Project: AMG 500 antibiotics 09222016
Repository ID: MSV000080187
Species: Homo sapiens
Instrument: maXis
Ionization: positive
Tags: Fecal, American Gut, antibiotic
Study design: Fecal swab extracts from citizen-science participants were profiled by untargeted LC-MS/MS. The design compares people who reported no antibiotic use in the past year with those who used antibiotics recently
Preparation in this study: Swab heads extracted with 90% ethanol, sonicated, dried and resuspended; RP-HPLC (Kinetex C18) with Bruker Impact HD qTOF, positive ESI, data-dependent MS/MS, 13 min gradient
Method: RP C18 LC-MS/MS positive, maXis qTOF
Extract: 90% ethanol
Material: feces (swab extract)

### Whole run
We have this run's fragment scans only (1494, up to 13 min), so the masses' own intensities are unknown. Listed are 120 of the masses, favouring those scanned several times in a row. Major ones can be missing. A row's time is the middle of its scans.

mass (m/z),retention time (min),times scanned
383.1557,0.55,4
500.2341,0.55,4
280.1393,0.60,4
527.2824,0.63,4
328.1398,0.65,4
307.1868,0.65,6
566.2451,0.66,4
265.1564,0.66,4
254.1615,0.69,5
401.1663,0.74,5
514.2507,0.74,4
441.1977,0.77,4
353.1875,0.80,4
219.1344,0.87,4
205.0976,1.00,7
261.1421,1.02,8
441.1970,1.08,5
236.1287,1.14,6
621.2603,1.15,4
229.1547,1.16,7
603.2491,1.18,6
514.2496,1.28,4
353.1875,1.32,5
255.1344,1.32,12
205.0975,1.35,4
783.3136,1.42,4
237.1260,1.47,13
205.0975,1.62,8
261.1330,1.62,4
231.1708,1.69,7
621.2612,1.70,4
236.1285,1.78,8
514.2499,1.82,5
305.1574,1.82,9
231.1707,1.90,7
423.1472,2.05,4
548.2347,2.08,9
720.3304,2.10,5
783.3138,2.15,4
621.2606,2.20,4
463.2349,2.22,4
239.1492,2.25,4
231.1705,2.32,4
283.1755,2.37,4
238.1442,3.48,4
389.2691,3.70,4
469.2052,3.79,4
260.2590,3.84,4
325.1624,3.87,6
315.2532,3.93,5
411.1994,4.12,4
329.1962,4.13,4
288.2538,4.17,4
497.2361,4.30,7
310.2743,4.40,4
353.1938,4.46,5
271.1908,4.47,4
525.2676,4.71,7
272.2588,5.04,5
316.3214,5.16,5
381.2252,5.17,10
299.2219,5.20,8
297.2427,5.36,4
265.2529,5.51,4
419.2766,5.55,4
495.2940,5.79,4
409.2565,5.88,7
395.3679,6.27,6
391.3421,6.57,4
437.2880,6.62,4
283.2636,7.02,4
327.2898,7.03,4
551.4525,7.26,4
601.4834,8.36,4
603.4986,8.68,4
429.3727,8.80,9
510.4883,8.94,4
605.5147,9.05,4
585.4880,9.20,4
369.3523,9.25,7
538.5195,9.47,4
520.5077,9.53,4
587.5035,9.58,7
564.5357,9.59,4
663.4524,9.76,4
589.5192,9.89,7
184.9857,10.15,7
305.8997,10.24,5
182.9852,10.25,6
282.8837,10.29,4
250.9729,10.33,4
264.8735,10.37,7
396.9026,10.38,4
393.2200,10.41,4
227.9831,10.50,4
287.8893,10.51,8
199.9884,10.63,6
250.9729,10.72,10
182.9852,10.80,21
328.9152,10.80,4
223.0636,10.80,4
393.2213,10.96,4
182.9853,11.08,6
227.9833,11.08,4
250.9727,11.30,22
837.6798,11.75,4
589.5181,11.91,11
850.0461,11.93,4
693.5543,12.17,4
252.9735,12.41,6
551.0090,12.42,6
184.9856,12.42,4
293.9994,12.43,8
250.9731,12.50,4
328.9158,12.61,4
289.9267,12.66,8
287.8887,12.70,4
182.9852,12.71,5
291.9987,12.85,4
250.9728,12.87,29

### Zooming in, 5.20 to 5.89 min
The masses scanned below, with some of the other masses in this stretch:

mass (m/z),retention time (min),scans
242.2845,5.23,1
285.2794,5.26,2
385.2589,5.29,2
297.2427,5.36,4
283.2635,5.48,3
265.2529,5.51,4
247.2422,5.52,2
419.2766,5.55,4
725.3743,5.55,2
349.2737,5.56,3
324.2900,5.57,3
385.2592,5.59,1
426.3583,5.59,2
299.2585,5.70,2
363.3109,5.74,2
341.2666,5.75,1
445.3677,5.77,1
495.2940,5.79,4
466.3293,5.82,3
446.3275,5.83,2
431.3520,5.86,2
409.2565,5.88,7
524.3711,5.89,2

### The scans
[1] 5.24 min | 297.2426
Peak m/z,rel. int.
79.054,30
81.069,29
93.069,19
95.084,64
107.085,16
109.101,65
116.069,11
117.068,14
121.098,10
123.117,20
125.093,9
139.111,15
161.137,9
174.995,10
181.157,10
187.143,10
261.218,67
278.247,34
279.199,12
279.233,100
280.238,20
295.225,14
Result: The ion is C18H33O3+.

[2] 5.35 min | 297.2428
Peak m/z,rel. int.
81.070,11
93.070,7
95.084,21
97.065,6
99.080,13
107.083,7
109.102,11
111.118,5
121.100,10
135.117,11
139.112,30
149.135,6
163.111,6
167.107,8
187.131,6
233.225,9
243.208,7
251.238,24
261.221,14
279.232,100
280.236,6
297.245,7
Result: Likely formula C18H32O3 ([M+H]+, ion C18H33O3+). (p = 0.87).
Fragment ions:
  81.070 C6H9+
  93.070 C7H9+
  95.084 C7H11+
  97.065 C6H9O+
  99.080 C6H11O+ loss of C12H22O2
  121.100 C9H13+ loss of C9H20O3
  135.117 C10H15+ loss of C8H18O3
  139.112 C9H15O+ loss of C9H18O2
  163.111 C11H15O+
  167.107 C10H15O2+ loss of C8H18O
  233.225 C17H29+ loss of CH2O2 + H2O
  261.221 C18H29O+ loss of 2 H2O
  279.232 C18H31O2+ loss of H2O
  297.245 precursor

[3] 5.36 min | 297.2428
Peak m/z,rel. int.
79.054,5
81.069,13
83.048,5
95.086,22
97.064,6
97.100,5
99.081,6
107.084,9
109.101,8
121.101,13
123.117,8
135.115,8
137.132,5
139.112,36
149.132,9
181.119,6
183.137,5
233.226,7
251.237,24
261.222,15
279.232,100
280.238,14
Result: Likely formula C18H32O3 ([M+H]+, ion C18H33O3+). (p = 0.89).
Fragment ions:
  79.054 C6H7+
  81.069 C6H9+
  95.086 C7H11+
  97.064 C6H9O+
  97.100 C7H13+
  99.081 C6H11O+ loss of C12H22O2
  107.084 C8H11+ loss of C10H22O3
  109.101 C8H13+ loss of C10H20O3
  121.101 C9H13+ loss of C9H20O3
  123.117 C9H15+ loss of C9H18O3
  137.132 C10H17+ loss of C8H16O3
  139.112 C9H15O+ loss of C9H18O2
  149.132 C11H17+ loss of C7H16O3
  183.137 C11H19O2+ loss of C7H14O
  233.226 C17H29+ loss of CH2O2 + H2O
  251.237 C17H31O+ loss of CH2O2
  279.232 C18H31O2+ loss of H2O

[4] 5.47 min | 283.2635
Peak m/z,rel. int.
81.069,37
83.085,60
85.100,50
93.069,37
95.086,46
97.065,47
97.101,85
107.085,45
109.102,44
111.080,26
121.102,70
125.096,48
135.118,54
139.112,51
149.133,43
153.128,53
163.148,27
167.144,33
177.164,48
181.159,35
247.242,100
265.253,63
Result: The ion is C18H35O2+. (p = 1.00).
Fragment ions:
  81.069 C6H9+
  83.085 C6H11+
  85.100 C6H13+ loss of C12H22O2
  93.069 C7H9+
  95.086 C7H11+ loss of C11H24O2
  97.065 C6H9O+ loss of C12H26O
  97.101 C7H13+ loss of C11H22O2
  107.085 C8H11+
  109.102 C8H13+ loss of C10H22O2
  111.080 C7H11O+ loss of C11H24O
  121.102 C9H13+
  125.096 C8H13O+ loss of C10H22O
  139.112 C9H15O+ loss of C9H20O
  149.133 C11H17+
  181.159 C12H21O+ loss of C6H14O
  247.242 C18H31+ loss of 2 H2O

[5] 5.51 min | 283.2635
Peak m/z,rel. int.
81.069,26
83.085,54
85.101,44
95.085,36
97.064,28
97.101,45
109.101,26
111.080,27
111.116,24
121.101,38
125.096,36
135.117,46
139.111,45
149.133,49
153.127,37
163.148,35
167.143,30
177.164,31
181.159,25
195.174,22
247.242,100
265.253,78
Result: The ion is C18H35O2+. (p = 1.00).
Fragment ions:
  81.069 C6H9+
  83.085 C6H11+
  85.101 C6H13+ loss of C12H22O2
  95.085 C7H11+ loss of C11H24O2
  97.064 C6H9O+ loss of C12H26O
  97.101 C7H13+ loss of C11H22O2
  109.101 C8H13+ loss of C10H22O2
  111.080 C7H11O+ loss of C11H24O
  111.116 C8H15+ loss of C10H20O2
  121.101 C9H13+
  125.096 C8H13O+ loss of C10H22O
  135.117 C10H15+
  139.111 C9H15O+ loss of C9H20O
  149.133 C11H17+
  153.127 C10H17O+ loss of C8H18O
  167.143 C11H19O+ loss of C7H16O
  181.159 C12H21O+ loss of C6H14O
  195.174 C13H23O+ loss of C5H12O
  247.242 C18H31+ loss of 2 H2O
  265.253 C18H33O+ loss of H2O

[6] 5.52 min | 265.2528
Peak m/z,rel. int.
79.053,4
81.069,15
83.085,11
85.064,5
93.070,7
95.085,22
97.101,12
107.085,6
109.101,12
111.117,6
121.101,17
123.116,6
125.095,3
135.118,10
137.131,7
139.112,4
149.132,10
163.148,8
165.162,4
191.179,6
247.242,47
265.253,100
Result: The ion is C18H33O+. (p = 1.00).
Fragment ions:
  81.069 C6H9+ loss of C12H24O
  83.085 C6H11+ loss of C12H22O
  85.064 C5H9O+ loss of C13H24
  93.070 C7H9+ loss of C11H24O
  95.085 C7H11+ loss of C11H22O
  97.101 C7H13+ loss of C11H20O
  107.085 C8H11+ loss of C10H22O
  109.101 C8H13+ loss of C10H20O
  111.117 C8H15+ loss of C10H18O
  121.101 C9H13+ loss of C9H20O
  123.116 C9H15+ loss of C9H18O
  125.095 C8H13O+ loss of C10H20
  137.131 C10H17+ loss of C8H16O
  139.112 C9H15O+ loss of C9H18
  149.132 C11H17+ loss of C7H16O
  163.148 C12H19+ loss of C6H14O
  191.179 C14H23+ loss of C4H10O
  247.242 C18H31+ loss of H2O
  265.253 precursor

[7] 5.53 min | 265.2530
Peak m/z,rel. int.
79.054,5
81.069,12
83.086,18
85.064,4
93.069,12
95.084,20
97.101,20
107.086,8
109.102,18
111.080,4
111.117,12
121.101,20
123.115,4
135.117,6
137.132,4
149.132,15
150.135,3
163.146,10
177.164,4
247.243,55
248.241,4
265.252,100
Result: The ion is C18H33O+. (p = 1.00). Class: Fatty Acyls.
Fragment ions:
  79.054 C6H7+ loss of C12H26O
  83.086 C6H11+ loss of C12H22O
  85.064 C5H9O+ loss of C13H24
  93.069 C7H9+ loss of C11H24O
  97.101 C7H13+ loss of C11H20O
  107.086 C8H11+ loss of C10H22O
  109.102 C8H13+ loss of C10H20O
  111.080 C7H11O+ loss of C11H22
  111.117 C8H15+ loss of C10H18O
  121.101 C9H13+ loss of C9H20O
  135.117 C10H15+ loss of C8H18O
  137.132 C10H17+ loss of C8H16O
  149.132 C11H17+ loss of C7H16O
  265.252 precursor

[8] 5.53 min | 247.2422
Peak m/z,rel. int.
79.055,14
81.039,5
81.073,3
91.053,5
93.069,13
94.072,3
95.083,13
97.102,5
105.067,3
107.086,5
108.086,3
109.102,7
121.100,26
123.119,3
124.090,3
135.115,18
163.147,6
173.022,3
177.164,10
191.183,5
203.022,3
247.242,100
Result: The ion is C18H31+. Another ion of the same compound would help confirm this. (p = 0.98).
Fragment ions:
  79.055 C6H7+ loss of C12H24
  91.053 C7H7+ loss of C11H24
  93.069 C7H9+ loss of C11H22
  97.102 C7H13+ loss of C11H18
  107.086 C8H11+ loss of C10H20
  109.102 C8H13+ loss of C10H18
  121.100 C9H13+ loss of C9H18
  163.147 C12H19+ loss of C6H12
  247.242 precursor

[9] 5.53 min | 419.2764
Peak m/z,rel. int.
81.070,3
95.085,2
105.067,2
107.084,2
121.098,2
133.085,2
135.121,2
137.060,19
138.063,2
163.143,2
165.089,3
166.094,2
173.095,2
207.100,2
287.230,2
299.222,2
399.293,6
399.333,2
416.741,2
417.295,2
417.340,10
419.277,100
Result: Ion formula probably C23H40NaO5+. Another ion of the same compound would help confirm this.

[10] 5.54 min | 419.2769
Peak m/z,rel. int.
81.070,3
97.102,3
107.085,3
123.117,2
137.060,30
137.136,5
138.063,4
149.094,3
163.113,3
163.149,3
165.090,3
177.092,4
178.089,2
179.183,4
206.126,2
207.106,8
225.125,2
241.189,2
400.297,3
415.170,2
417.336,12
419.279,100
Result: Low-mass fragments fit 137.060 C8H9O2+, 107.085 C8H11+, 81.070 C6H9+.

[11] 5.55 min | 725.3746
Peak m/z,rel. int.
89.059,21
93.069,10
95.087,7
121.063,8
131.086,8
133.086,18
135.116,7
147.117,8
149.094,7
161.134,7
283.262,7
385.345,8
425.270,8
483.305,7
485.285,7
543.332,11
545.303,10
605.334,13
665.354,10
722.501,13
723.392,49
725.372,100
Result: Low-mass fragments fit 131.086 C10H11+, 93.069 C7H9+, 89.059 C4H9O2+.

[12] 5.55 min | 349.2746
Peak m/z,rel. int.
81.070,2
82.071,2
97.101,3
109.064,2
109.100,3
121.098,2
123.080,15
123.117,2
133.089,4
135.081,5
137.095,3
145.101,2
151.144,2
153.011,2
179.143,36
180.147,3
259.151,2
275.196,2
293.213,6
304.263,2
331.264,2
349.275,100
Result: Ion formula probably C22H37O3+. (p = 0.57).
Fragment ions:
  81.070 C6H9+
  97.101 C7H13+
  109.064 C7H9O+
  123.080 C8H11O+
  123.117 C9H15+
  135.081 C9H11O+
  137.095 C9H13O+
  145.101 C11H13+
  179.143 C12H19O+ loss of C10H18O2
  349.275 precursor

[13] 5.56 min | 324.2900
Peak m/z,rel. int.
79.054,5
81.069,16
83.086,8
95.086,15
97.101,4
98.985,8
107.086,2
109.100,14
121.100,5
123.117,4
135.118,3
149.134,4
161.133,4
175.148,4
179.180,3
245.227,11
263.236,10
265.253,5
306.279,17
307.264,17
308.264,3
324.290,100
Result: The ion is C20H38NO2+. A better scan would help confirm this. (p = 0.98).
Fragment ions:
  79.054 C6H7+
  81.069 C6H9+
  83.086 C6H11+
  95.086 C7H11+
  97.101 C7H13+
  107.086 C8H11+
  109.100 C8H13+
  123.117 C9H15+
  135.118 C10H15+ loss of C10H23NO2
  161.133 C12H17+
  175.148 C13H19+
  179.180 C13H23+ loss of C7H15NO2
  263.236 C18H31O+ loss of C2H7NO
  324.290 precursor

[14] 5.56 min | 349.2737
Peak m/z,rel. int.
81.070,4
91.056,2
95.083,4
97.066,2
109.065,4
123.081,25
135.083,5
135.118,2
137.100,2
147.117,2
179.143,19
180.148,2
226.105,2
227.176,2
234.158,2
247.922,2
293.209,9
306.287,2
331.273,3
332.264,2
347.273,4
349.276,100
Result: Mass differences fit C4H8 to 293.209. Low-mass fragments fit 147.117 C11H15+, 109.065 C7H9O+, 81.070 C6H9+.

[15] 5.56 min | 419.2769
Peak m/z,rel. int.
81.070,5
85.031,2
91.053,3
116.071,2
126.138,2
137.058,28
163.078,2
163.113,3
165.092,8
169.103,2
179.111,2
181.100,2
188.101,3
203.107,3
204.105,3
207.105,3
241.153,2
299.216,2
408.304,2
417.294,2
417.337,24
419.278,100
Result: The ion is C23H40NaO5+. Another ion of the same compound would help confirm this.

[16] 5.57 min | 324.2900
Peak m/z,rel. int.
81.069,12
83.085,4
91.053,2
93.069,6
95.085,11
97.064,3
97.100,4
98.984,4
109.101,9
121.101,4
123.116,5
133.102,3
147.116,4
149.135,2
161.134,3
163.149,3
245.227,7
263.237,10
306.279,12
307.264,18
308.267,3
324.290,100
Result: The ion is C20H38NO2+. (p = 1.00).
Fragment ions:
  83.085 C6H11+
  93.069 C7H9+
  95.085 C7H11+
  97.064 C6H9O+
  97.100 C7H13+
  109.101 C8H13+
  121.101 C9H13+
  123.116 C9H15+
  147.116 C11H15+
  263.237 C18H31O+ loss of C2H7NO
  306.279 C20H36NO+ loss of H2O
  324.290 precursor

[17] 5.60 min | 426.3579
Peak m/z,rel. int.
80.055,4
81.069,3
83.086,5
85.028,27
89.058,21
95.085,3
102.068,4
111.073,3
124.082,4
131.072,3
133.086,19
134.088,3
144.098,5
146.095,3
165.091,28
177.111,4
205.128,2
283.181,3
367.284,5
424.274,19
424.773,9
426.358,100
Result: Ion formula probably C25H48NO4+. (p = 0.55).
Fragment ions:
  81.069 C6H9+
  83.086 C6H11+
  85.028 C4H5O2+
  95.085 C7H11+
  165.091 C10H13O2+
  367.284 C22H39O4+ loss of C3H9N
  426.358 precursor

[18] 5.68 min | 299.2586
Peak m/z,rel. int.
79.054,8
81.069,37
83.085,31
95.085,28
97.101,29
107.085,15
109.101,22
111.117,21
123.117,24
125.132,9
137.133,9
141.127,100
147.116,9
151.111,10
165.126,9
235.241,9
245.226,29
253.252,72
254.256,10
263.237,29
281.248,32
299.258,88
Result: The ion is C18H35O3+. (p = 1.00).
Fragment ions:
  79.054 C6H7+
  81.069 C6H9+
  83.085 C6H11+
  95.085 C7H11+
  97.101 C7H13+
  107.085 C8H11+
  109.101 C8H13+ loss of C10H22O3
  111.117 C8H15+ loss of C10H20O3
  123.117 C9H15+ loss of C9H20O3
  125.132 C9H17+ loss of C9H18O3
  137.133 C10H17+ loss of C8H18O3
  141.127 C9H17O+ loss of C9H18O2
  147.116 C11H15+
  151.111 C10H15O+
  235.241 C17H31+ loss of CH2O2 + H2O
  245.226 C18H29+ loss of 3 H2O
  253.252 C17H33O+ loss of CH2O2
  263.237 C18H31O+ loss of 2 H2O
  281.248 C18H33O2+ loss of H2O
  299.258 precursor

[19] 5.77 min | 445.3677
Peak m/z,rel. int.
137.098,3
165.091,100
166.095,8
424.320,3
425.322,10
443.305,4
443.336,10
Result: The ion is C29H49O3+. A better scan would help confirm this. (p = 0.98).
Possible structures for C29H48O3 [M+H]+ (probability):
  0.08 Cc1c(C)c2c(c(C)c1O)CC(=O)C(C)(CCCC(C)CCCC(C)CCCC(C)C)O2
  0.06 Cc1c(C)c2c(c(C)c1O)CCC(C)(CCCC(C)CCCC(C)CCCC1(C)CO1)O2 (in silico)
  0.03 Cc1c(C)c2c(c(C)c1O)CCC(C)(CCCC(C)CCCC(C)CCC1OC1(C)C)O2 (in silico)
  0.83 something else
Fragment ions:
  165.091 C10H13O2+

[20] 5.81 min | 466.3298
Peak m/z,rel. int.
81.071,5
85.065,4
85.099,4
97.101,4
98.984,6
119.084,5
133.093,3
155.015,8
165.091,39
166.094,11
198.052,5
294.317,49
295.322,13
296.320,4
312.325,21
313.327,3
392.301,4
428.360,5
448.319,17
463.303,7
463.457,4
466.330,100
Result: The ion is C23H49NO6P+.

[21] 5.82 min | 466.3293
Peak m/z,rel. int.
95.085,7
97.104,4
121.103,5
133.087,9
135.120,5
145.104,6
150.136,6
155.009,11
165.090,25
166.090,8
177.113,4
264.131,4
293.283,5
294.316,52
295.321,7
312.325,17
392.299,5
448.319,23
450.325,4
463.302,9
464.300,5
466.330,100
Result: The ion is C23H49NO6P+.

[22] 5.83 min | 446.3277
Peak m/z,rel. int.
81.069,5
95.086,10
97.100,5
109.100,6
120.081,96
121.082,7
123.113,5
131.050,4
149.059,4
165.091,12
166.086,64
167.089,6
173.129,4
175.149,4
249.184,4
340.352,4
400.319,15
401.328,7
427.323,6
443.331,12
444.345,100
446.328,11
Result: The ion is C27H44NO4+. (p = 0.99).
Fragment ions:
  81.069 C6H9+
  95.086 C7H11+
  109.100 C8H13+
  120.081 C8H10N+
  149.059 C9H9O2+
  165.091 C10H13O2+
  166.086 C9H12NO2+
  249.184 C16H25O2+ loss of C11H19NO2
  400.319 C26H42NO2+ loss of CH2O2
  446.328 precursor

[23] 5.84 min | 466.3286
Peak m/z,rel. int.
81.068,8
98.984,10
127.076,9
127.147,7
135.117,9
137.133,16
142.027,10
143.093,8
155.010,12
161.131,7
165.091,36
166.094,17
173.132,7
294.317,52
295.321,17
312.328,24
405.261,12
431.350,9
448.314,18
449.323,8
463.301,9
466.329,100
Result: The ion is C23H49NO6P+. A better scan would help confirm this.

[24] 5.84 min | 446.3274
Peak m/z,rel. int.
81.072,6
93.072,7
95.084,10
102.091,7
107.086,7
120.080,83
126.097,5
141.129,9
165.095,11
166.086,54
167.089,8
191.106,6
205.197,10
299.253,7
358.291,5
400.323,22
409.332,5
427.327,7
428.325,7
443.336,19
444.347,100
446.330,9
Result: Low-mass fragments fit 166.086 C9H12NO2+, 120.080 C8H10N+, 107.086 C8H11+, 102.091 C5H12NO+.

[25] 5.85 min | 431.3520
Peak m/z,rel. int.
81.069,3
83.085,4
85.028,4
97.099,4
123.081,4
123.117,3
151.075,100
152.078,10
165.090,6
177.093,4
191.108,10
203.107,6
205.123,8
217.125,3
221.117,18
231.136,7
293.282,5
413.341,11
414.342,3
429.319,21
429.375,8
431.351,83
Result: Likely formula C28H46O3 ([M+H]+, ion C28H47O3+). (p = 0.84).
Possible structures for C28H46O3 [M+H]+ (probability):
  0.08 Cc1c(O)cc2c(c1C)OC(C)(C(=O)CCC(C)CCCC(C)CCCC(C)C)CC2 (in silico)
  0.04 Cc1c(O)cc2c(c1C)OC(C)(CCCC(C)CCCC(C)CCCC(C)C)CC2=O
  0.88 something else
Fragment ions:
  83.085 C6H11+
  85.028 C4H5O2+
  151.075 C9H11O2+
  165.090 C10H13O2+
  221.117 C13H17O3+
  413.341 C28H45O2+ loss of H2O
  431.351 precursor

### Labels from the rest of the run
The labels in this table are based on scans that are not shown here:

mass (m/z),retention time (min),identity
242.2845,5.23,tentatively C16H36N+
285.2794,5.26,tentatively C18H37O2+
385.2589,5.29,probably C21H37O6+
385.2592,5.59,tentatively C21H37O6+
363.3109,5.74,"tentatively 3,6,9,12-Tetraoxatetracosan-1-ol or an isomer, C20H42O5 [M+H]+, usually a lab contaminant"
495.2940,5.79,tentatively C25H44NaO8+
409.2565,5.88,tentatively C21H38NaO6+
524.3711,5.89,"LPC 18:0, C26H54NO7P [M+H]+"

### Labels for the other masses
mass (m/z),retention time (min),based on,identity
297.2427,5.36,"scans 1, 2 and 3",probably C18H32O3 [M+H]+
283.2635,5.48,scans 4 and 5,C18H35O2+
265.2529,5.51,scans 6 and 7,C18H33O+
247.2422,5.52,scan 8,probably C18H31+
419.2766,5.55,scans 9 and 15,tentatively C23H40NaO5+
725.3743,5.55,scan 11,unlabelled
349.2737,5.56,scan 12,tentatively C22H37O3+
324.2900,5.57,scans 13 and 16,probably C20H38NO2+
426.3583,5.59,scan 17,tentatively C25H48NO4+
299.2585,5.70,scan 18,C18H35O3+
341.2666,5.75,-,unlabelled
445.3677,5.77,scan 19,probably C29H49O3+
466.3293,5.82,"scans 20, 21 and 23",probably C23H49NO6P+
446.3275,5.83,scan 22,C27H44NO4+
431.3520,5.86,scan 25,probably C28H46O3 [M+H]+